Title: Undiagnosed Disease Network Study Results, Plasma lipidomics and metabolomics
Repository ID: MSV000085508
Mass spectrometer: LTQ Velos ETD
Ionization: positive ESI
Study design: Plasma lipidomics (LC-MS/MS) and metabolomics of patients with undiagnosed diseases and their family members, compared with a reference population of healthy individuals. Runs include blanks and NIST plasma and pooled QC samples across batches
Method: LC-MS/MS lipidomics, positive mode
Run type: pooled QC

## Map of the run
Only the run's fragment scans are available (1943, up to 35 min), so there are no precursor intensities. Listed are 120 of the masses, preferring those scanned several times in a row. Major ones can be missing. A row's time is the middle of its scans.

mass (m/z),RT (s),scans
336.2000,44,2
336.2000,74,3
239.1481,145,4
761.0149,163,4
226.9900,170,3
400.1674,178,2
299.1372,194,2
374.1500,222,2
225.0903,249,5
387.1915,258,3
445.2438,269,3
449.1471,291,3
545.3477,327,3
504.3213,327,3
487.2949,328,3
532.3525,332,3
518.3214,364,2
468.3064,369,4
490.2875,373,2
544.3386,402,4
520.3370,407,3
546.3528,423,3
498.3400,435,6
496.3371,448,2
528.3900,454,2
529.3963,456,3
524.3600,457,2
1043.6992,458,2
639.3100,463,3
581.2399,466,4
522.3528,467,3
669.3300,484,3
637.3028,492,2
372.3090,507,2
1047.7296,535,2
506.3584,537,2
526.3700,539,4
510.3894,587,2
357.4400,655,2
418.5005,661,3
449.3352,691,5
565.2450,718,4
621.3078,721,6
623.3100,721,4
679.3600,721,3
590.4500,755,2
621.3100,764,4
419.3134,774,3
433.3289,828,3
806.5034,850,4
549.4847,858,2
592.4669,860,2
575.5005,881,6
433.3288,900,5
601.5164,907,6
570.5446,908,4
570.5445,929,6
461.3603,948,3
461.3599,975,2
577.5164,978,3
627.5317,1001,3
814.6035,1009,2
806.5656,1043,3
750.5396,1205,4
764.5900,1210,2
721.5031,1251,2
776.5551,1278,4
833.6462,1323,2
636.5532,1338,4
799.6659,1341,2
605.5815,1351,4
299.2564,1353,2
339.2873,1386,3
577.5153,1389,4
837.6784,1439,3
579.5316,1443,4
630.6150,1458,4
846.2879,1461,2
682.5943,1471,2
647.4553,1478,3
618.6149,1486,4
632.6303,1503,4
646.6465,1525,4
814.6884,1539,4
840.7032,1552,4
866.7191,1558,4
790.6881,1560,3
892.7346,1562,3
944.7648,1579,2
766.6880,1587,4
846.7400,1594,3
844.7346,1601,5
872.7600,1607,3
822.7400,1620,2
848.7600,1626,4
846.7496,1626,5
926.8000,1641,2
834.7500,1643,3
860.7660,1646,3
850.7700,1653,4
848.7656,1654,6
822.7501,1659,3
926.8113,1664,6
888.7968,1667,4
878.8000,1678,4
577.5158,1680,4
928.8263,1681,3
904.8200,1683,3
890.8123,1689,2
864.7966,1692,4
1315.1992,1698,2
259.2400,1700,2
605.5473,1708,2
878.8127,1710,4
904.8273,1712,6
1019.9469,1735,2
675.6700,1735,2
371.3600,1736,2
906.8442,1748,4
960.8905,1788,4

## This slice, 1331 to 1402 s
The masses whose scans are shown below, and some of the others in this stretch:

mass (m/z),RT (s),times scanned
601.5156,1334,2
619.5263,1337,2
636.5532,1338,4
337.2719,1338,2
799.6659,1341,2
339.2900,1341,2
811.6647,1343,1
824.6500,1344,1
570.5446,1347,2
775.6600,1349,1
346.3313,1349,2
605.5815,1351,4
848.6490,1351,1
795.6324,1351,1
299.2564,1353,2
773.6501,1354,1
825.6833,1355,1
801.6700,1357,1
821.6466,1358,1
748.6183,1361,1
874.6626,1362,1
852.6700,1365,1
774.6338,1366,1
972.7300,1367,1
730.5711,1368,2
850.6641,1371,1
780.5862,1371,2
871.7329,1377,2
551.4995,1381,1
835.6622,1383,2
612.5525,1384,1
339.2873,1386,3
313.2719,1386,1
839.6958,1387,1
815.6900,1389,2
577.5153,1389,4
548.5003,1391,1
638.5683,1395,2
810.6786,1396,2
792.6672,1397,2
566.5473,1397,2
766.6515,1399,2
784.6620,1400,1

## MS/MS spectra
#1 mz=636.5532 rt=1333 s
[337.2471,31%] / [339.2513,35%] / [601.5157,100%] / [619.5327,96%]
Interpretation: Ion C39H74NO5+, likely [M+NH4]+ of C39H70O5; structure open. Class: Glycerolipids.
Annotated peaks:
  339.2513 = C20H35O4+
  601.5157 = C39H69O4+ (H2O + NH3 lost)

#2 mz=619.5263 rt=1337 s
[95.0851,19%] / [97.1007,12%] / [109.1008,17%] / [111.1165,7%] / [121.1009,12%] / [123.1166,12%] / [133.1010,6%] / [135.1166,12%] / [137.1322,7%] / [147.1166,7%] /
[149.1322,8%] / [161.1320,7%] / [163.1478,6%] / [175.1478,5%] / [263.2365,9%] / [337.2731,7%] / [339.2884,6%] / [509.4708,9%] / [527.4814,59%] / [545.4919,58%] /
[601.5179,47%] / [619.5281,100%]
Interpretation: Ion C39H71O5+, likely [M+H]+ of C39H70O5; structure open.
Annotated peaks:
  95.0851 = C7H11+
  97.1007 = C7H13+
  109.1008 = C8H13+
  111.1165 = C8H15+
  121.1009 = C9H13+
  123.1166 = C9H15+
  133.1010 = C10H13+
  135.1166 = C10H15+
  137.1322 = C10H17+
  147.1166 = C11H15+
  149.1322 = C11H17+
  161.1320 = C12H17+
  163.1478 = C12H19+
  175.1478 = C13H19+
  263.2365 = C18H31O+
  337.2731 = C21H37O3+
  339.2884 = C21H39O3+
  509.4708 = C36H61O+
  527.4814 = C36H63O2+ (C3H8O3 lost)
  545.4919 = C36H65O3+ (C3H6O2 lost)
  601.5179 = C39H69O4+ (H2O lost)
  619.5281 = C39H71O5+ (precursor)

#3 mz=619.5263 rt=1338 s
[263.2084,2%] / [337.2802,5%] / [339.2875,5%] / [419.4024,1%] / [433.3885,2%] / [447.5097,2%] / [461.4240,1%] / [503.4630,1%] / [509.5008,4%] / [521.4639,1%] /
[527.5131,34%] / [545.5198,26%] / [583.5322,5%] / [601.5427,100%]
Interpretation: Reads as inorganic or metal-containing ion.

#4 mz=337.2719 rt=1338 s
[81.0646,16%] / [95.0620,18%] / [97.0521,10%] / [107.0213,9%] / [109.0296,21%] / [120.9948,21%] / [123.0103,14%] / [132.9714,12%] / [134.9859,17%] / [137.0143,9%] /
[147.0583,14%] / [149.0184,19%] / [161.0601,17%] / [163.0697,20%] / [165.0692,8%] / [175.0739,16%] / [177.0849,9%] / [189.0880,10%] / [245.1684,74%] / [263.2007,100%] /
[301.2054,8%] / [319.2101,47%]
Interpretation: Tentative composition C21H37O3+. Some main peaks are unassigned, so the spectrum may be mixed.

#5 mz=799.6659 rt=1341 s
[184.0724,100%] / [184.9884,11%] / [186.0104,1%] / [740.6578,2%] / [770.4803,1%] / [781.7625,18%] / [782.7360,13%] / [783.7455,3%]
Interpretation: sphingomyelin; SM 41:2;O2; C46H91N2O6P; [M+H]+. Only the total of carbons and double bonds is known.
Annotated peaks:
  184.0724 = C5H15NO4P+

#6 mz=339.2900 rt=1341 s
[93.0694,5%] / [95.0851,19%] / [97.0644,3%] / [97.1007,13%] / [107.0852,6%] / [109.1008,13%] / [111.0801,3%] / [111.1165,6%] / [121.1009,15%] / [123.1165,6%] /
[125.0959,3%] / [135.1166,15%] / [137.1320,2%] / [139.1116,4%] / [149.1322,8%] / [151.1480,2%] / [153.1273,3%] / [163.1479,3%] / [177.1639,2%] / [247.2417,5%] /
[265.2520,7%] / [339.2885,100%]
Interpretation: By mass alone: 163.1479 C12H19+, 153.1273 C10H17O+, 151.1480 C11H19+, 149.1322 C11H17+, 139.1116 C9H15O+, 137.1320 C10H17+, 135.1166 C10H15+, 125.0959 C8H13O+, 123.1165 C9H15+, 121.1009 C9H13+, 111.1165 C8H15+, 111.0801 C7H11O+, 109.1008 C8H13+, 107.0852 C8H11+, 97.1007 C7H13+, 97.0644 C6H9O+, 95.0851 C7H11+, 93.0694 C7H9+. No confident formula. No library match.

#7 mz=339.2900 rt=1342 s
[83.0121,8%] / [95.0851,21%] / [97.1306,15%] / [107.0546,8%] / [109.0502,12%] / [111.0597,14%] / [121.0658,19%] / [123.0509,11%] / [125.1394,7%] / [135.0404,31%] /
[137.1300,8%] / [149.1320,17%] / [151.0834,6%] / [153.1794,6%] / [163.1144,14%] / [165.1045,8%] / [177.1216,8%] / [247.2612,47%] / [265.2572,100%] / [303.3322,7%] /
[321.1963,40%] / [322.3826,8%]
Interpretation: By mass alone: 149.1320 C11H17+, 109.0502 C4H5N4+, 95.0851 C7H11+, 83.0121 C4H3O2+. No confident formula. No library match.

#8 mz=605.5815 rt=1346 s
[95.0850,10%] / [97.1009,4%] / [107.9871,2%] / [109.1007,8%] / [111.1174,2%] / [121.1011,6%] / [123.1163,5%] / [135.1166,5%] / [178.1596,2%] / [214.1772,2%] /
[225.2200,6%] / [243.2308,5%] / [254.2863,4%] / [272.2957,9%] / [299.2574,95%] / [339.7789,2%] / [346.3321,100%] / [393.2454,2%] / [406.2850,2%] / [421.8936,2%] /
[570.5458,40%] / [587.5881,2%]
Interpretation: Mass differences fit H2O + NH3 to 570.5458. By mass alone: 135.1166 C10H15+, 121.1011 C9H13+, 109.1007 C8H13+, 95.0850 C7H11+. No confident formula. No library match.

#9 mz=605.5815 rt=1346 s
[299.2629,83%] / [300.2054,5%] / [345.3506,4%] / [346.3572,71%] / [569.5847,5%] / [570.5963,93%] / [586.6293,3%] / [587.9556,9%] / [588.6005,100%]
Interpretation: Reads as inorganic or metal-containing ion.

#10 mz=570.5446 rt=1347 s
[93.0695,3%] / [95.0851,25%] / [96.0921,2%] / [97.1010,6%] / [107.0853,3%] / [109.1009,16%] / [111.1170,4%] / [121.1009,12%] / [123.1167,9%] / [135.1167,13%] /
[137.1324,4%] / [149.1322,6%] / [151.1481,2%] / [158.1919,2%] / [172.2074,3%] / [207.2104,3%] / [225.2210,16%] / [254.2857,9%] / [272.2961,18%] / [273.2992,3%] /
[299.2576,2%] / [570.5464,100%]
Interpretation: By mass alone: 151.1481 C11H19+, 149.1322 C11H17+, 137.1324 C10H17+, 135.1167 C10H15+, 123.1167 C9H15+, 121.1009 C9H13+, 111.1170 C8H15+, 109.1009 C8H13+, 107.0853 C8H11+, 97.1010 C7H13+, 95.0851 C7H11+, 93.0695 C7H9+. No confident formula. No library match.

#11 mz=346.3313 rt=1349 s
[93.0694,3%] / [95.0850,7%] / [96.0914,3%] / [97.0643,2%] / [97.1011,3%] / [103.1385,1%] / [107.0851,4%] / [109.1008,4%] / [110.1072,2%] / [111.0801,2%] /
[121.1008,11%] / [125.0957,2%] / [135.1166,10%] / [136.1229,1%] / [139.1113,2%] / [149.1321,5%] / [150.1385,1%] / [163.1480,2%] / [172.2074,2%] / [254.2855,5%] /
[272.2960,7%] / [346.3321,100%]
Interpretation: By mass alone: 139.1113 C9H15O+, 135.1166 C10H15+, 125.0957 C8H13O+, 121.1008 C9H13+, 111.0801 C7H11O+, 109.1008 C8H13+, 107.0851 C8H11+, 97.1011 C7H13+, 97.0643 C6H9O+, 95.0850 C7H11+, 93.0694 C7H9+. No confident formula. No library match.

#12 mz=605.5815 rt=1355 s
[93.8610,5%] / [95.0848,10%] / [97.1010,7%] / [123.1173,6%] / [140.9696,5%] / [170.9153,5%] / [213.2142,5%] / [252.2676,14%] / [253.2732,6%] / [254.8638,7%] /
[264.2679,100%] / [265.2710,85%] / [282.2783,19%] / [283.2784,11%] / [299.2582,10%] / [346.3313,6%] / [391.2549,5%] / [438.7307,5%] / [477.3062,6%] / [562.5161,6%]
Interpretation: By mass alone: 97.1010 C7H13+, 95.0848 C7H11+. No confident formula. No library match.

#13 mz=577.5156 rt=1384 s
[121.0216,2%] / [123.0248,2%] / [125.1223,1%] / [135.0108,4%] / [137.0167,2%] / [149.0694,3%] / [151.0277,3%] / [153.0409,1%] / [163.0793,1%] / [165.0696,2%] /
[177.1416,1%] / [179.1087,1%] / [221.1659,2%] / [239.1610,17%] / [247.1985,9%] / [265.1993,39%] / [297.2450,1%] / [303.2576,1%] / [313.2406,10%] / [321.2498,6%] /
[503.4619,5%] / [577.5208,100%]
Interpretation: The ion is C37H69O4+. This scan alone may not settle the call.

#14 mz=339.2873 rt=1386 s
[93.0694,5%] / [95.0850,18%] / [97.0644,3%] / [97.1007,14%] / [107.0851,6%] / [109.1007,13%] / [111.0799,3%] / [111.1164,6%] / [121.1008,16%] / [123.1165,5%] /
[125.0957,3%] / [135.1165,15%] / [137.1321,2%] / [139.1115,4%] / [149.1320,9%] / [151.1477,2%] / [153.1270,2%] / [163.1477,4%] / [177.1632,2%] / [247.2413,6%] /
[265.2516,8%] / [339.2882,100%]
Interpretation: Ion C21H39O3+, likely [M+H-H2O]+ of C21H40O4; structure open.
Annotated peaks:
  93.0694 = C7H9+
  95.0850 = C7H11+
  97.0644 = C6H9O+
  97.1007 = C7H13+
  107.0851 = C8H11+
  109.1007 = C8H13+
  111.0799 = C7H11O+
  111.1164 = C8H15+
  121.1008 = C9H13+
  123.1165 = C9H15+
  125.0957 = C8H13O+
  135.1165 = C10H15+
  137.1321 = C10H17+
  139.1115 = C9H15O+
  149.1320 = C11H17+ (C10H22O3 lost)
  151.1477 = C11H19+ (C10H20O3 lost)
  153.1270 = C10H17O+ (C11H22O2 lost)
  163.1477 = C12H19+ (C9H20O3 lost)
  177.1632 = C13H21+ (C8H18O3 lost)
  247.2413 = C18H31+ (C3H8O3 lost)
  265.2516 = C18H33O+ (C3H6O2 lost)
  339.2882 = C21H39O3+ (precursor)

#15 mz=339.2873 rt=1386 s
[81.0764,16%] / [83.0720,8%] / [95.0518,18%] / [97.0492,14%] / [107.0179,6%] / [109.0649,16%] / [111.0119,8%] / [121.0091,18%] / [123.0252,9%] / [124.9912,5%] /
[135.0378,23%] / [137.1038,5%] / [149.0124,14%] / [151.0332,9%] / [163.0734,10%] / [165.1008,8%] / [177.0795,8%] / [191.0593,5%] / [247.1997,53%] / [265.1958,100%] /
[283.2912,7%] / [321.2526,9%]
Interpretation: The ion is C21H39O3+. This scan alone may not settle the call. Some main peaks are unassigned, so the spectrum may be mixed.

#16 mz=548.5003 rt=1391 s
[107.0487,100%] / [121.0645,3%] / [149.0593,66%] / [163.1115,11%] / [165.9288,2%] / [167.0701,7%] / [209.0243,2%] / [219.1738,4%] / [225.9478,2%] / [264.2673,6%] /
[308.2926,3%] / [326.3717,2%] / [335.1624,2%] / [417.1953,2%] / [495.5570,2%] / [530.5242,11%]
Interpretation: Likely Irganox 1076, CCCCCCCCCCCCCCCCCCOC(=O)CCc1cc(C(C)(C)C)c(O)c(C(C)(C)C)c1 or a close isomer (C35H62O3, [M+NH4]+).
Annotated peaks:
  107.0487 = C7H7O+
  149.0593 = C9H9O2+
  163.1115 = C11H15O+
  167.0701 = C9H11O3+
  264.2673 = C18H34N+

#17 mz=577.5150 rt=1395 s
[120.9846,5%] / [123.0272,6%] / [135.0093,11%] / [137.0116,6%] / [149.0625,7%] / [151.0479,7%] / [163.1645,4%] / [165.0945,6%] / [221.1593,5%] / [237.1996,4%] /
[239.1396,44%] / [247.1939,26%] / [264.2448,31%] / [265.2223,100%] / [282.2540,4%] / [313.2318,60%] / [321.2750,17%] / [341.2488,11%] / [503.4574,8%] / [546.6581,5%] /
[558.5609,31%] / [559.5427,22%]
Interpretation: The ion is C37H69O4+. This scan alone may not settle the call.

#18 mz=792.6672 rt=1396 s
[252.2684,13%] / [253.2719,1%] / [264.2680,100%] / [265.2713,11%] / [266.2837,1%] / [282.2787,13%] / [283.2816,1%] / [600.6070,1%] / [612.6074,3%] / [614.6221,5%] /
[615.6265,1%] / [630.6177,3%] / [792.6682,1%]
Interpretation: Likely the lipid HexCer 42:2;O2 (C48H91NO8, [M+H-H2O]+).
Annotated peaks:
  252.2684 = C17H34N+
  264.2680 = C18H34N+
  282.2787 = C18H36NO+
  614.6221 = C42H80NO+ (C6H10O6 lost)
  792.6682 = C48H90NO7+ (precursor)

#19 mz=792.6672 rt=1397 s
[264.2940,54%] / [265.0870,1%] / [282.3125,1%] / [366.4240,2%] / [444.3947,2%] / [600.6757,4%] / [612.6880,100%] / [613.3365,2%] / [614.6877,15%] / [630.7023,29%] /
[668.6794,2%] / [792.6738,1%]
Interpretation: The ion is C48H90NO7+. This scan alone may not settle the call. Some main peaks are unassigned, so the spectrum may be mixed.

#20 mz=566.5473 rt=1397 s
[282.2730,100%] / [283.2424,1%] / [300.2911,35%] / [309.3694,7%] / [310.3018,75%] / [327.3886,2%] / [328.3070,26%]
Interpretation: Tentative composition C36H72NO3+. This scan alone may not settle the call. Some main peaks are unassigned, so the spectrum may be mixed.

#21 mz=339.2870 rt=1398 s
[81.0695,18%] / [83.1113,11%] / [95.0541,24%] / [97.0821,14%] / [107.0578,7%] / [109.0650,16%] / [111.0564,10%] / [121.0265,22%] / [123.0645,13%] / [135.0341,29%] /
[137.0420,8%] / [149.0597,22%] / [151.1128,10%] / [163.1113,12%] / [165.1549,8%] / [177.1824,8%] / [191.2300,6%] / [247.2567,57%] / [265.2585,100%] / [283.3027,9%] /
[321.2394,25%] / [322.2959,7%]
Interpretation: The ion is C21H39O3+. This scan alone may not settle the call. Some main peaks are unassigned, so the spectrum may be mixed.

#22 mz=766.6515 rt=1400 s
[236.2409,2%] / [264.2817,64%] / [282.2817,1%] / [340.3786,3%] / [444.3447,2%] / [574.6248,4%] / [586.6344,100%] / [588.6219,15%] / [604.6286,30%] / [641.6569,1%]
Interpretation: The ion is C46H88NO7+. This scan alone may not settle the call.

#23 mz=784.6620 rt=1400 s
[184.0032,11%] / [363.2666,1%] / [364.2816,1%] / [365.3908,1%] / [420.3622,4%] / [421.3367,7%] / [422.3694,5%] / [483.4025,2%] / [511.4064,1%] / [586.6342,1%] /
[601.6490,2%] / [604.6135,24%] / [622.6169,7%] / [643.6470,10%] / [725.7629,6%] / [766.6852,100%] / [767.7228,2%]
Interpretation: Tentative composition C46H90NO8+. This scan alone may not settle the call. Some main peaks are unassigned, so the spectrum may be mixed.

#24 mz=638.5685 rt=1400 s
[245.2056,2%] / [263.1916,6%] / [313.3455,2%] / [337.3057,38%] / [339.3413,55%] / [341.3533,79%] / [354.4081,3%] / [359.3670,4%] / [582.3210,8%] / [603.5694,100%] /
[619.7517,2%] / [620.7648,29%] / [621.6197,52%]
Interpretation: Tentative composition C39H76NO5+. This scan alone may not settle the call. Some main peaks are unassigned, so the spectrum may be mixed.

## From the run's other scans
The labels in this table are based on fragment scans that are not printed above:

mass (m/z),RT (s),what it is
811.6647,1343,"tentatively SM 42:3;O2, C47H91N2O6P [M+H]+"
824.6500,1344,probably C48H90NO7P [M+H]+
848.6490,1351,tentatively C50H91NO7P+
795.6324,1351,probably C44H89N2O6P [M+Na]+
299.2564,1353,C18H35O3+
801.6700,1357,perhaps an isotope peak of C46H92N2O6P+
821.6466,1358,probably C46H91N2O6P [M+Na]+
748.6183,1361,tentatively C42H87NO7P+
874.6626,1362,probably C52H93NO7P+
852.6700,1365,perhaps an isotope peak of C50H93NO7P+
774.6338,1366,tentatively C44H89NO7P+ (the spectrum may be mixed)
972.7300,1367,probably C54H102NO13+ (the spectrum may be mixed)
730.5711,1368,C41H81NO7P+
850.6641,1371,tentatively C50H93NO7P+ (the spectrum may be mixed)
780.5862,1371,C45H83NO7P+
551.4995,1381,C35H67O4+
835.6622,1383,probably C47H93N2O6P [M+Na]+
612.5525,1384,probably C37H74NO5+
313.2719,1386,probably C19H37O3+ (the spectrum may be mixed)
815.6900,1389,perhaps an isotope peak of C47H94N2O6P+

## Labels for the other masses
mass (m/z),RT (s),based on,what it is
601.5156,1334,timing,probably [M+H-H2O]+ of the molecule that gives 619.5263 (C39H70O5)
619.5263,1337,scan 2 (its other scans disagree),probably C39H70O5 [M+H]+
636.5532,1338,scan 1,probably C39H70O5 [M+NH4]+
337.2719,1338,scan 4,tentatively C21H37O3+ (the spectrum may be mixed)
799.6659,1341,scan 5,"SM 41:2;O2, C46H91N2O6P [M+H]+"
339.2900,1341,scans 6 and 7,not assigned
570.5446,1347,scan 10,not assigned
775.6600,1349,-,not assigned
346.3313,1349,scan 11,not assigned
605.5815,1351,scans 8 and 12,not assigned
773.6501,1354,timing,probably [M+H]+ of the molecule that gives 795.6324 (C44H89N2O6P)
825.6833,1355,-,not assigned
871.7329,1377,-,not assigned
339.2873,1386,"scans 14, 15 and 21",probably C21H40O4 [M+H-H2O]+
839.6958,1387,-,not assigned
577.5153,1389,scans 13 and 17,probably C37H69O4+
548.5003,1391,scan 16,"likely Irganox 1076 or an isomer, C35H62O3 [M+NH4]+, usually a lab contaminant"
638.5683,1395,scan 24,tentatively C39H76NO5+ (the spectrum may be mixed)
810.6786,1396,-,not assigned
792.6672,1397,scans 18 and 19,"likely HexCer 42:2;O2, C48H91NO8 [M+H-H2O]+"
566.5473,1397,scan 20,tentatively C36H72NO3+ (the spectrum may be mixed)
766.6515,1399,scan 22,probably C46H88NO7+
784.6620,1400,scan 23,tentatively C46H90NO8+ (the spectrum may be mixed)

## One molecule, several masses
- At 1337 s, 2 masses probably come from one molecule, C39H70O5: 619.5263 [M+H]+ and 601.5156 [M+H-H2O]+.
- At 1351 s, 2 masses probably come from one molecule, C44H89N2O6P: 795.6324 [M+Na]+ and 773.6501 [M+H]+.